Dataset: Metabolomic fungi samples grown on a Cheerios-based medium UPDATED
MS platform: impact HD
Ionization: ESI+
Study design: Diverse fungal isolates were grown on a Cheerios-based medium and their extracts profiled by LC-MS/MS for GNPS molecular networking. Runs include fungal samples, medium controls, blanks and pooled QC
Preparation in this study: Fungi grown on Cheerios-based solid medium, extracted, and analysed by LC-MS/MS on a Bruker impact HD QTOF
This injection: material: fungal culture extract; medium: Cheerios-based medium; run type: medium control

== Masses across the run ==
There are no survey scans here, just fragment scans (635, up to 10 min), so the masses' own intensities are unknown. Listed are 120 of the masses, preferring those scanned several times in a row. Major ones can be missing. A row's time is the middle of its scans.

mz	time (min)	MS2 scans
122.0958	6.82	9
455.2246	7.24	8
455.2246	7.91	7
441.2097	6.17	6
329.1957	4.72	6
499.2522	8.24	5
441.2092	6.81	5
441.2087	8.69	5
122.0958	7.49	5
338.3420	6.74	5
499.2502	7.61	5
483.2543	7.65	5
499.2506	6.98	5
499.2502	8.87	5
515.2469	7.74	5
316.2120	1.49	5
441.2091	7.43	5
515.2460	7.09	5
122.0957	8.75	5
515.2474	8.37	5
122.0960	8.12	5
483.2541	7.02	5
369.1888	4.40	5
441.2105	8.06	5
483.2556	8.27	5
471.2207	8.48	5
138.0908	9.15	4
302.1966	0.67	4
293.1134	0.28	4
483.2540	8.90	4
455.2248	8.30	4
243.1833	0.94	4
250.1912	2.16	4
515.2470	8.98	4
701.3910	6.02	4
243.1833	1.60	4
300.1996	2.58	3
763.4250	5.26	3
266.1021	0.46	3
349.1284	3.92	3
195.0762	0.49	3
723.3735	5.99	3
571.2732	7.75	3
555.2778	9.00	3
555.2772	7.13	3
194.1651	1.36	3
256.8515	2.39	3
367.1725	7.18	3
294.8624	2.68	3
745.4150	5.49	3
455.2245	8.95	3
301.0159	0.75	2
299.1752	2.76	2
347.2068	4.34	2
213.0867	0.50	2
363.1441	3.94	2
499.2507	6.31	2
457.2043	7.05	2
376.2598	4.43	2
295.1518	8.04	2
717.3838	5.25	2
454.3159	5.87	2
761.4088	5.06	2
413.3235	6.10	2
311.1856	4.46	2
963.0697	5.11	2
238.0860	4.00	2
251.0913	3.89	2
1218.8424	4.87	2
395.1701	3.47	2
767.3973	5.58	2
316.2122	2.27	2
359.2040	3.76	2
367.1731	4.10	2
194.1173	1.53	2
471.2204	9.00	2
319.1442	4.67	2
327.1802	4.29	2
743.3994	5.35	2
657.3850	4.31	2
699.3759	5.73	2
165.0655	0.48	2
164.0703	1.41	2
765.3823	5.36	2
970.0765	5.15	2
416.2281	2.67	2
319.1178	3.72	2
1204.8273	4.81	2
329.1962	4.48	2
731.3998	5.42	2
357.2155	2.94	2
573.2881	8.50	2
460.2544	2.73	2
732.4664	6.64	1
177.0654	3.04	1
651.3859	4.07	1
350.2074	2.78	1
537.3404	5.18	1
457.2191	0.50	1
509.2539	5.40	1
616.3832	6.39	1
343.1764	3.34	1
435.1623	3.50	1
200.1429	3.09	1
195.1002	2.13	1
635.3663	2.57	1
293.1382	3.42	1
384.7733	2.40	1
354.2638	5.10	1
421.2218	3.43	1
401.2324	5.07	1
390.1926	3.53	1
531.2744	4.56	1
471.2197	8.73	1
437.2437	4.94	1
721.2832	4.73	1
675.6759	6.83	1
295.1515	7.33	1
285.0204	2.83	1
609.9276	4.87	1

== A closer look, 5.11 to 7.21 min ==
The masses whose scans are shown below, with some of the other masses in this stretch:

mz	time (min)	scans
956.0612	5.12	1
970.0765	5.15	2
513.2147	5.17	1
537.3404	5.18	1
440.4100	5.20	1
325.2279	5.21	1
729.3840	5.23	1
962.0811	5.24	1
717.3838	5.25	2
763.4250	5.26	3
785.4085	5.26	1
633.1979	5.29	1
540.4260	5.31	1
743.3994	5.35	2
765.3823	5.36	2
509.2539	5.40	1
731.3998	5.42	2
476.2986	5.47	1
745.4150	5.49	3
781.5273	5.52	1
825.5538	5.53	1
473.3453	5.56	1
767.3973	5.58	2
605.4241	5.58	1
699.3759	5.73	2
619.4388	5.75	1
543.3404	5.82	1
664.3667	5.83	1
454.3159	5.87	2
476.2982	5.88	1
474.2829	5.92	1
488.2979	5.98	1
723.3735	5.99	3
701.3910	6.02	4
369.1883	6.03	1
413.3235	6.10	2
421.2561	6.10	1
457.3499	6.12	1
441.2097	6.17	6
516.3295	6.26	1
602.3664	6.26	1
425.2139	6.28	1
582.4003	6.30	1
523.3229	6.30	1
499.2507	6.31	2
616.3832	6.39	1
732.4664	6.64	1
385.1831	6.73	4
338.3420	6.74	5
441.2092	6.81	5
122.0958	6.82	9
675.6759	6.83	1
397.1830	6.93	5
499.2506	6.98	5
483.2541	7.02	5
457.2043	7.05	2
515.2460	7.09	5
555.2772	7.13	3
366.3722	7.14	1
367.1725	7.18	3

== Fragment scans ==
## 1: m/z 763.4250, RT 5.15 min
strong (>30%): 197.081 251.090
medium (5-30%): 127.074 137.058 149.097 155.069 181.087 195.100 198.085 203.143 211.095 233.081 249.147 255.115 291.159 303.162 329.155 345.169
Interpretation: Unassigned.

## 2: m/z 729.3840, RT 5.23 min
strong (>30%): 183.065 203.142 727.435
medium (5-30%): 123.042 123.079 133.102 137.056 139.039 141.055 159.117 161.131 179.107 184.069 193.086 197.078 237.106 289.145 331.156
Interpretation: Fragments with one fitting formula: 159.117 C12H15+, 141.055 C7H9O3+, 139.039 C7H7O3+, 133.102 C10H13+.

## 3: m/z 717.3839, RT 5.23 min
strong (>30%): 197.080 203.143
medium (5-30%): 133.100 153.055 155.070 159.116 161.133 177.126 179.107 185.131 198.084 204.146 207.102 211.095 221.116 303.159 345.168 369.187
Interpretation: Fragments with one fitting formula: 161.133 C12H17+, 159.116 C12H15+, 153.055 C8H9O3+, 133.100 C10H13+.

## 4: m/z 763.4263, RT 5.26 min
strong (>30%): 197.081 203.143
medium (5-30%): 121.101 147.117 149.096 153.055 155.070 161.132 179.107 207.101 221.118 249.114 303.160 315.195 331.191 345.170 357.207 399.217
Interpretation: Fragments with one fitting formula: 161.132 C12H17+, 155.070 C8H11O3+, 153.055 C8H9O3+, 149.096 C10H13O+, 147.117 C11H15+, 121.101 C9H13+.

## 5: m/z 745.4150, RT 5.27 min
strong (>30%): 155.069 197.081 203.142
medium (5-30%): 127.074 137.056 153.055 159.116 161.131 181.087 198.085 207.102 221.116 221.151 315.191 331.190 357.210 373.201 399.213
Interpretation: Fragments with one fitting formula: 159.116 C12H15+, 153.055 C8H9O3+.

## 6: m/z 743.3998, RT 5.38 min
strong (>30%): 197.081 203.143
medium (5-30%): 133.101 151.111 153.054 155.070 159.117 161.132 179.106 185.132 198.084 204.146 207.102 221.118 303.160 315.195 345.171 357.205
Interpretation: Fragments with one fitting formula: 161.132 C12H17+, 159.117 C12H15+, 155.070 C8H11O3+, 153.054 C8H9O3+, 133.101 C10H13+.

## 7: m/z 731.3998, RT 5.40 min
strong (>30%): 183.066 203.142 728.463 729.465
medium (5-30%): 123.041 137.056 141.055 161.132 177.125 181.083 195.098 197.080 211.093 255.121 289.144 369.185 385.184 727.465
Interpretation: Fragments with one fitting formula: 161.132 C12H17+.

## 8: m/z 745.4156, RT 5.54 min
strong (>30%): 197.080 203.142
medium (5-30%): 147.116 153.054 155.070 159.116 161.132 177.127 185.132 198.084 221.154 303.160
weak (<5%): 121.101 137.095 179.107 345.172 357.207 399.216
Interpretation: Fragments with one fitting formula: 161.132 C12H17+, 159.116 C12H15+, 155.070 C8H11O3+, 153.054 C8H9O3+, 147.116 C11H15+.

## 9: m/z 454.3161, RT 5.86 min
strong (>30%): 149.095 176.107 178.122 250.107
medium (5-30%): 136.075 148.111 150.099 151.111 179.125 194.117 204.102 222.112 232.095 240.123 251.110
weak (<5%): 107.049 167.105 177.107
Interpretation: Best ion formula, uncertain: C25H44NO6+. Another ion of the same compound would help confirm this. (p = 0.76).
Peaks:
  107.049 = C7H7O+
  136.075 = C8H10NO+
  148.111 = C10H14N+
  149.095 = C10H13O+
  151.111 = C10H15O+
  176.107 = C11H14NO+
  178.122 = C11H16NO+
  194.117 = C11H16NO2+
  204.102 = C12H14NO2+
  222.112 = C12H16NO3+
  232.095 = C13H14NO3+
  240.123 = C12H18NO4+

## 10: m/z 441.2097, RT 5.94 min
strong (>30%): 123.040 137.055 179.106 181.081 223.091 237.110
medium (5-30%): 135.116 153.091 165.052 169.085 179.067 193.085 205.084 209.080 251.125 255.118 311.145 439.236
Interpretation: Best ion formula, uncertain: C22H33O9+. A better scan would help confirm this. Some main peaks are unassigned, so the spectrum may be mixed.

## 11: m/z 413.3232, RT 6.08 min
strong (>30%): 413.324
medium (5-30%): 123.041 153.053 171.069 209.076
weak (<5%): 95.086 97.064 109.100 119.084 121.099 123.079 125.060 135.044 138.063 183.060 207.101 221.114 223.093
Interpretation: Fragments with one fitting formula: 125.060 C7H9O2+, 119.084 C9H11+, 109.100 C8H13+, 95.086 C7H11+.

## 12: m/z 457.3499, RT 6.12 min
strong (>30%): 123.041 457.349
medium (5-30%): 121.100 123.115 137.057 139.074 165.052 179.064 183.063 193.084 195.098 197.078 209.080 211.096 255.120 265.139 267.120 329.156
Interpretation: Fragments with one fitting formula: 121.100 C9H13+.

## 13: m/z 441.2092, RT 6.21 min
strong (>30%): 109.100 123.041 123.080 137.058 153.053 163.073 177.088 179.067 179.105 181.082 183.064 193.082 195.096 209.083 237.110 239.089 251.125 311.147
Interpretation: C20H34NaO9+; most likely C20H34O9 as [M+Na]+. No structure assigned. A better scan would help confirm this. (p = 0.81).
Peaks:
  109.100 = C8H13+
  137.058 = C6H10NaO2+
  163.073 = C8H12NaO2+
  177.088 = C9H14NaO2+
  179.067 = C8H12NaO3+
  181.082 = C8H14NaO3+
  183.064 = C9H11O4+
  237.110 = C11H18NaO4+
  251.125 = C12H20NaO4+
  311.147 = C16H23O6+

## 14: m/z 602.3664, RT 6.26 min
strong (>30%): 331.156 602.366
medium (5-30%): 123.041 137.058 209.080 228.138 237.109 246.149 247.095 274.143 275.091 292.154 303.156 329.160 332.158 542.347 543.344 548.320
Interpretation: Ranked ion formulas (unconfirmed): C32H53NNaO8+ 0.13.

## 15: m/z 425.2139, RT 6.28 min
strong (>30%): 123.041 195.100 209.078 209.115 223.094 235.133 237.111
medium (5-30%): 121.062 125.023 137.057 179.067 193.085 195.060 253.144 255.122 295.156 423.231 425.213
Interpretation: C20H34NaO8+; most likely C20H34O8 as [M+Na]+. No structure assigned. A better scan would help confirm this. (p = 0.80).
Peaks:
  121.062 = C6H10NaO+
  125.023 = C6H5O3+
  137.057 = C6H10NaO2+
  179.067 = C8H12NaO3+
  193.085 = C11H13O3+
  209.078 = C9H14NaO4+
  209.115 = C10H18NaO3+
  223.094 = C10H16NaO4+
  235.133 = C14H19O3+
  237.111 = C13H17O4+
  253.144 = C14H21O4+
  255.122 = C13H19O5+
  425.213 = C20H34NaO8+ (precursor)

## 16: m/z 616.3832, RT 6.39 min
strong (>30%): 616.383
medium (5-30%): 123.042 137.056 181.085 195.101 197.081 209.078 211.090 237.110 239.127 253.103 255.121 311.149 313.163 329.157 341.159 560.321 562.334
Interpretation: Mass differences fit C4H8 to 560.321.

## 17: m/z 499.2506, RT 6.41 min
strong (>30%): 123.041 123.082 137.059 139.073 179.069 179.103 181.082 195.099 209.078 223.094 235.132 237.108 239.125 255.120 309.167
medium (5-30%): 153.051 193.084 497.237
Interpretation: Ranked ion formulas (unconfirmed): C23H40NaO10+ 0.18.

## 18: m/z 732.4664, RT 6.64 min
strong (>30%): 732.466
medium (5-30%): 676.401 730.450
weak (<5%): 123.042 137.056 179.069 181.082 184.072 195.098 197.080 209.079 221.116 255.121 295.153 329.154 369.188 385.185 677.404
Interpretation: Mass differences fit C4H8 to 676.401. Ranked ion formulas (unconfirmed): C39H67NNaO10+ 0.15.

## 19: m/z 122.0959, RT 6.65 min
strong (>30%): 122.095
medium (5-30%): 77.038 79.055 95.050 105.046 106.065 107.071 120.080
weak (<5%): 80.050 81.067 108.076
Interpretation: Best ion formula, uncertain: C8H12N+. A better scan would help confirm this.

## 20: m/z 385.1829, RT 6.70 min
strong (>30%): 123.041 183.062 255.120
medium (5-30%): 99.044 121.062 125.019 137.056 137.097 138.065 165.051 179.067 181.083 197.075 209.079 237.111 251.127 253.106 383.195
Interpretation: Fragments with one fitting formula: 138.065 C6H8N3O+, 99.044 C5H7O2+. Ranked ion formulas (unconfirmed): C15H25N6O6+ 0.10.

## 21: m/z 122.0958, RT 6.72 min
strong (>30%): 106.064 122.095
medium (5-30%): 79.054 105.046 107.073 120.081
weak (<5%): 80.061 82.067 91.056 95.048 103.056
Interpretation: C8H12N+; most likely C8H11N as [M+H]+. No structure assigned. (p = 0.87).
Peaks:
  79.054 = C6H7+ (loss of C2H5N)
  106.064 = C7H8N+ (loss of CH4)
  107.073 = C7H9N+•
  122.095 = C8H12N+ (precursor)
Candidates for C8H11N [M+H]+, with the chance of each:
  2,4,6-Trimethylpyridine, Cc1cc(C)nc(C)c1 (0.21)
  3,5-Xylidine, Cc1cc(C)cc(N)c1 (0.04)
  2,3-Xylidine, Cc1cccc(N)c1C (0.03)
  2,4-Dimethylaniline, Cc1ccc(N)c(C)c1 (0.03)
  none of these (0.69)

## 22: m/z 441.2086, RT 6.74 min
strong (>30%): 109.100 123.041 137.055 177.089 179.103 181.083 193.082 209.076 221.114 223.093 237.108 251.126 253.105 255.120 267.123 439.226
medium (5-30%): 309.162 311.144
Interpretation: C20H34NaO9+; most likely C20H34O9 as [M+Na]+. No structure assigned. A better scan would help confirm this. (p = 0.80).
Peaks:
  109.100 = C8H13+
  177.089 = C9H14NaO2+
  179.103 = C9H16NaO2+
  181.083 = C8H14NaO3+
  193.082 = C9H14NaO3+
  221.114 = C11H18NaO3+
  223.093 = C10H16NaO4+
  237.108 = C11H18NaO4+
  251.126 = C14H19O4+
  253.105 = C13H17O5+
  255.120 = C11H20NaO5+
  267.123 = C14H19O5+
  311.144 = C14H24NaO6+

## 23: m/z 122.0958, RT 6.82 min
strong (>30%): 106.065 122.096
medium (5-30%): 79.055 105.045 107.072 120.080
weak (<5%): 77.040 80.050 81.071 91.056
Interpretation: C8H12N+; most likely C8H11N as [M+H]+. No structure assigned. (p = 0.89).
Peaks:
  79.055 = C6H7+ (loss of C2H5N)
  80.050 = C5H6N+ (loss of C3H6)
  106.065 = C7H8N+ (loss of CH4)
  107.072 = C7H9N+•
  122.096 = C8H12N+ (precursor)
Candidates for C8H11N [M+H]+, with the chance of each:
  2,4,6-Trimethylpyridine, Cc1cc(C)nc(C)c1 (0.21)
  3,5-Xylidine, Cc1cc(C)cc(N)c1 (0.04)
  2,3-Xylidine, Cc1cccc(N)c1C (0.03)
  2,4-Dimethylaniline, Cc1ccc(N)c(C)c1 (0.03)
  none of these (0.69)

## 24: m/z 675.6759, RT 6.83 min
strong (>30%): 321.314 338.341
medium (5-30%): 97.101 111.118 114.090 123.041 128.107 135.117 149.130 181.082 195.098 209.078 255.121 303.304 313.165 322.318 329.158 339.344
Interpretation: Tentatively the lipid FA 22:1 amide (C22H43NO, [2M+H]+). Another ion of the same compound would help confirm this. (p = 0.68).
Peaks:
  97.101 = C7H13+
  128.107 = C7H14NO+
  135.117 = C10H15+
  303.304 = C22H39+
  321.314 = C22H41O+
  338.341 = C22H44NO+

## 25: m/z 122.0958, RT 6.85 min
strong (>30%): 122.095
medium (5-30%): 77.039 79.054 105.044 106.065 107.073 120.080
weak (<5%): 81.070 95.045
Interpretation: C8H12N+; most likely C8H11N as [M+H]+. No structure assigned. (p = 0.89).
Peaks:
  79.054 = C6H7+ (loss of C2H5N)
  81.070 = C6H9+ (loss of C2H3N)
  106.065 = C7H8N+ (loss of CH4)
  107.073 = C7H9N+•
  122.095 = C8H12N+ (precursor)
Candidates for C8H11N [M+H]+, with the chance of each:
  2,4,6-Trimethylpyridine, Cc1cc(C)nc(C)c1 (0.21)
  3,5-Xylidine, Cc1cc(C)cc(N)c1 (0.04)
  2,3-Xylidine, Cc1cccc(N)c1C (0.03)
  2,4-Dimethylaniline, Cc1ccc(N)c(C)c1 (0.03)
  none of these (0.69)

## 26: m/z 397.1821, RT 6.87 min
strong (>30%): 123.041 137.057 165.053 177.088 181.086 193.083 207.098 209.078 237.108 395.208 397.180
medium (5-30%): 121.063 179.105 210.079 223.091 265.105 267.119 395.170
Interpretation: C18H30NaO8+; most likely C18H30O8 as [M+Na]+. No structure assigned. A better scan would help confirm this. (p = 0.84).
Peaks:
  121.063 = C6H10NaO+
  137.057 = C6H10NaO2+
  177.088 = C9H14NaO2+
  179.105 = C11H15O2+
  181.086 = C10H13O3+
  193.083 = C9H14NaO3+
  207.098 = C10H16NaO3+
  209.078 = C9H14NaO4+
  237.108 = C11H18NaO4+
  267.119 = C12H20NaO5+
  397.180 = C18H30NaO8+ (precursor)

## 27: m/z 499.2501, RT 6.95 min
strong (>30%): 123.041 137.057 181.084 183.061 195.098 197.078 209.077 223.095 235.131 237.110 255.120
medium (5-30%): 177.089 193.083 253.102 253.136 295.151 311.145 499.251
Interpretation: No confident match or formula.

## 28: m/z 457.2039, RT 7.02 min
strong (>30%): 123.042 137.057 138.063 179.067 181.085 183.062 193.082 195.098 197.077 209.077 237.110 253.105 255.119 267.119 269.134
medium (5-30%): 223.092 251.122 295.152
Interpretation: C20H34NaO10+; most likely C20H34O10 as [M+Na]+. No structure assigned. A better scan would help confirm this. (p = 0.79).
Peaks:
  137.057 = C6H10NaO2+
  179.067 = C8H12NaO3+
  181.085 = C10H13O3+
  183.062 = C7H12NaO4+
  193.082 = C9H14NaO3+
  195.098 = C9H16NaO3+
  197.077 = C8H14NaO4+
  209.077 = C9H14NaO4+
  223.092 = C10H16NaO4+
  253.105 = C13H17O5+
  255.119 = C11H20NaO5+
  267.119 = C12H20NaO5+
  269.134 = C12H22NaO5+

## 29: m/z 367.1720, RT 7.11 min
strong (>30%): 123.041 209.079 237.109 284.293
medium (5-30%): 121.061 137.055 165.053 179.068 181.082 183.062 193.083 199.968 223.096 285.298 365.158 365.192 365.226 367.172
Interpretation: Best ion formula, uncertain: C17H28NaO7+. This spectrum alone may not be enough to confirm it.

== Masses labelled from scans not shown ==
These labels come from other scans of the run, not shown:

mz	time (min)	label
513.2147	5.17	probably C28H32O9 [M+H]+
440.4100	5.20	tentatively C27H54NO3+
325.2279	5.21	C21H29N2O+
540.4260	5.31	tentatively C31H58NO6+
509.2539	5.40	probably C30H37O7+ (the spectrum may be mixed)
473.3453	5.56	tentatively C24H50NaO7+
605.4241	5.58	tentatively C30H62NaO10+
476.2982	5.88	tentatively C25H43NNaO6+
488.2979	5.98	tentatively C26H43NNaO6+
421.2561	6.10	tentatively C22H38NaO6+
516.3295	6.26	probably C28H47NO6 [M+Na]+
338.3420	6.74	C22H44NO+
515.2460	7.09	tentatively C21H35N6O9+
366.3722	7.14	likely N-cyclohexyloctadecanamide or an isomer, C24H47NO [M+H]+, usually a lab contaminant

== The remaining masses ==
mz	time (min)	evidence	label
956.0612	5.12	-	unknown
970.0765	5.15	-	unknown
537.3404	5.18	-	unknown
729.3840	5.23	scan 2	unknown
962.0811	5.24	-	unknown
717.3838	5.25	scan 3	unknown
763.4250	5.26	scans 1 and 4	unknown
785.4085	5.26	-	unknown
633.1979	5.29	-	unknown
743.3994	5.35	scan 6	unknown
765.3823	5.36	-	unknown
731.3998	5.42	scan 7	unknown
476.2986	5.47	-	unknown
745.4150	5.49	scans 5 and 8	unknown
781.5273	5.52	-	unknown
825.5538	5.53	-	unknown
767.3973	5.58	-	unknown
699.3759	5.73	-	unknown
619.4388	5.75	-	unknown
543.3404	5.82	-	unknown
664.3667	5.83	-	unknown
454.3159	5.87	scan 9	tentatively C25H44NO6+
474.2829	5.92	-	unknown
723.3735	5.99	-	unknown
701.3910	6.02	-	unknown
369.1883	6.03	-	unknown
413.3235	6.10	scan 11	unknown
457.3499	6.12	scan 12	unknown
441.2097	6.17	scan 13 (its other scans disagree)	probably C20H34O9 [M+Na]+
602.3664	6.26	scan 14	unknown
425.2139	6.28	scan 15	probably C20H34O8 [M+Na]+
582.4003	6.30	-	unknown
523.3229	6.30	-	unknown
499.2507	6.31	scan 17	unknown
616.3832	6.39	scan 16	unknown
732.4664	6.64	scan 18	unknown
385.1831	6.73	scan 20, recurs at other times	unknown (perhaps background, or a peak's tail)
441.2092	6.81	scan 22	probably C20H34O9 [M+Na]+
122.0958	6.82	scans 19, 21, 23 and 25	probably C8H11N [M+H]+
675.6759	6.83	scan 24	tentatively FA 22:1 amide, C22H43NO [2M+H]+, usually a lab contaminant
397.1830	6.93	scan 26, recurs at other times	probably C18H30O8 [M+Na]+ (perhaps background, or a peak's tail)
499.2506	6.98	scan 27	unknown
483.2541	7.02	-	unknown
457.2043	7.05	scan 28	probably C20H34O10 [M+Na]+
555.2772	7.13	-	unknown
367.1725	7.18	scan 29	tentatively C17H28NaO7+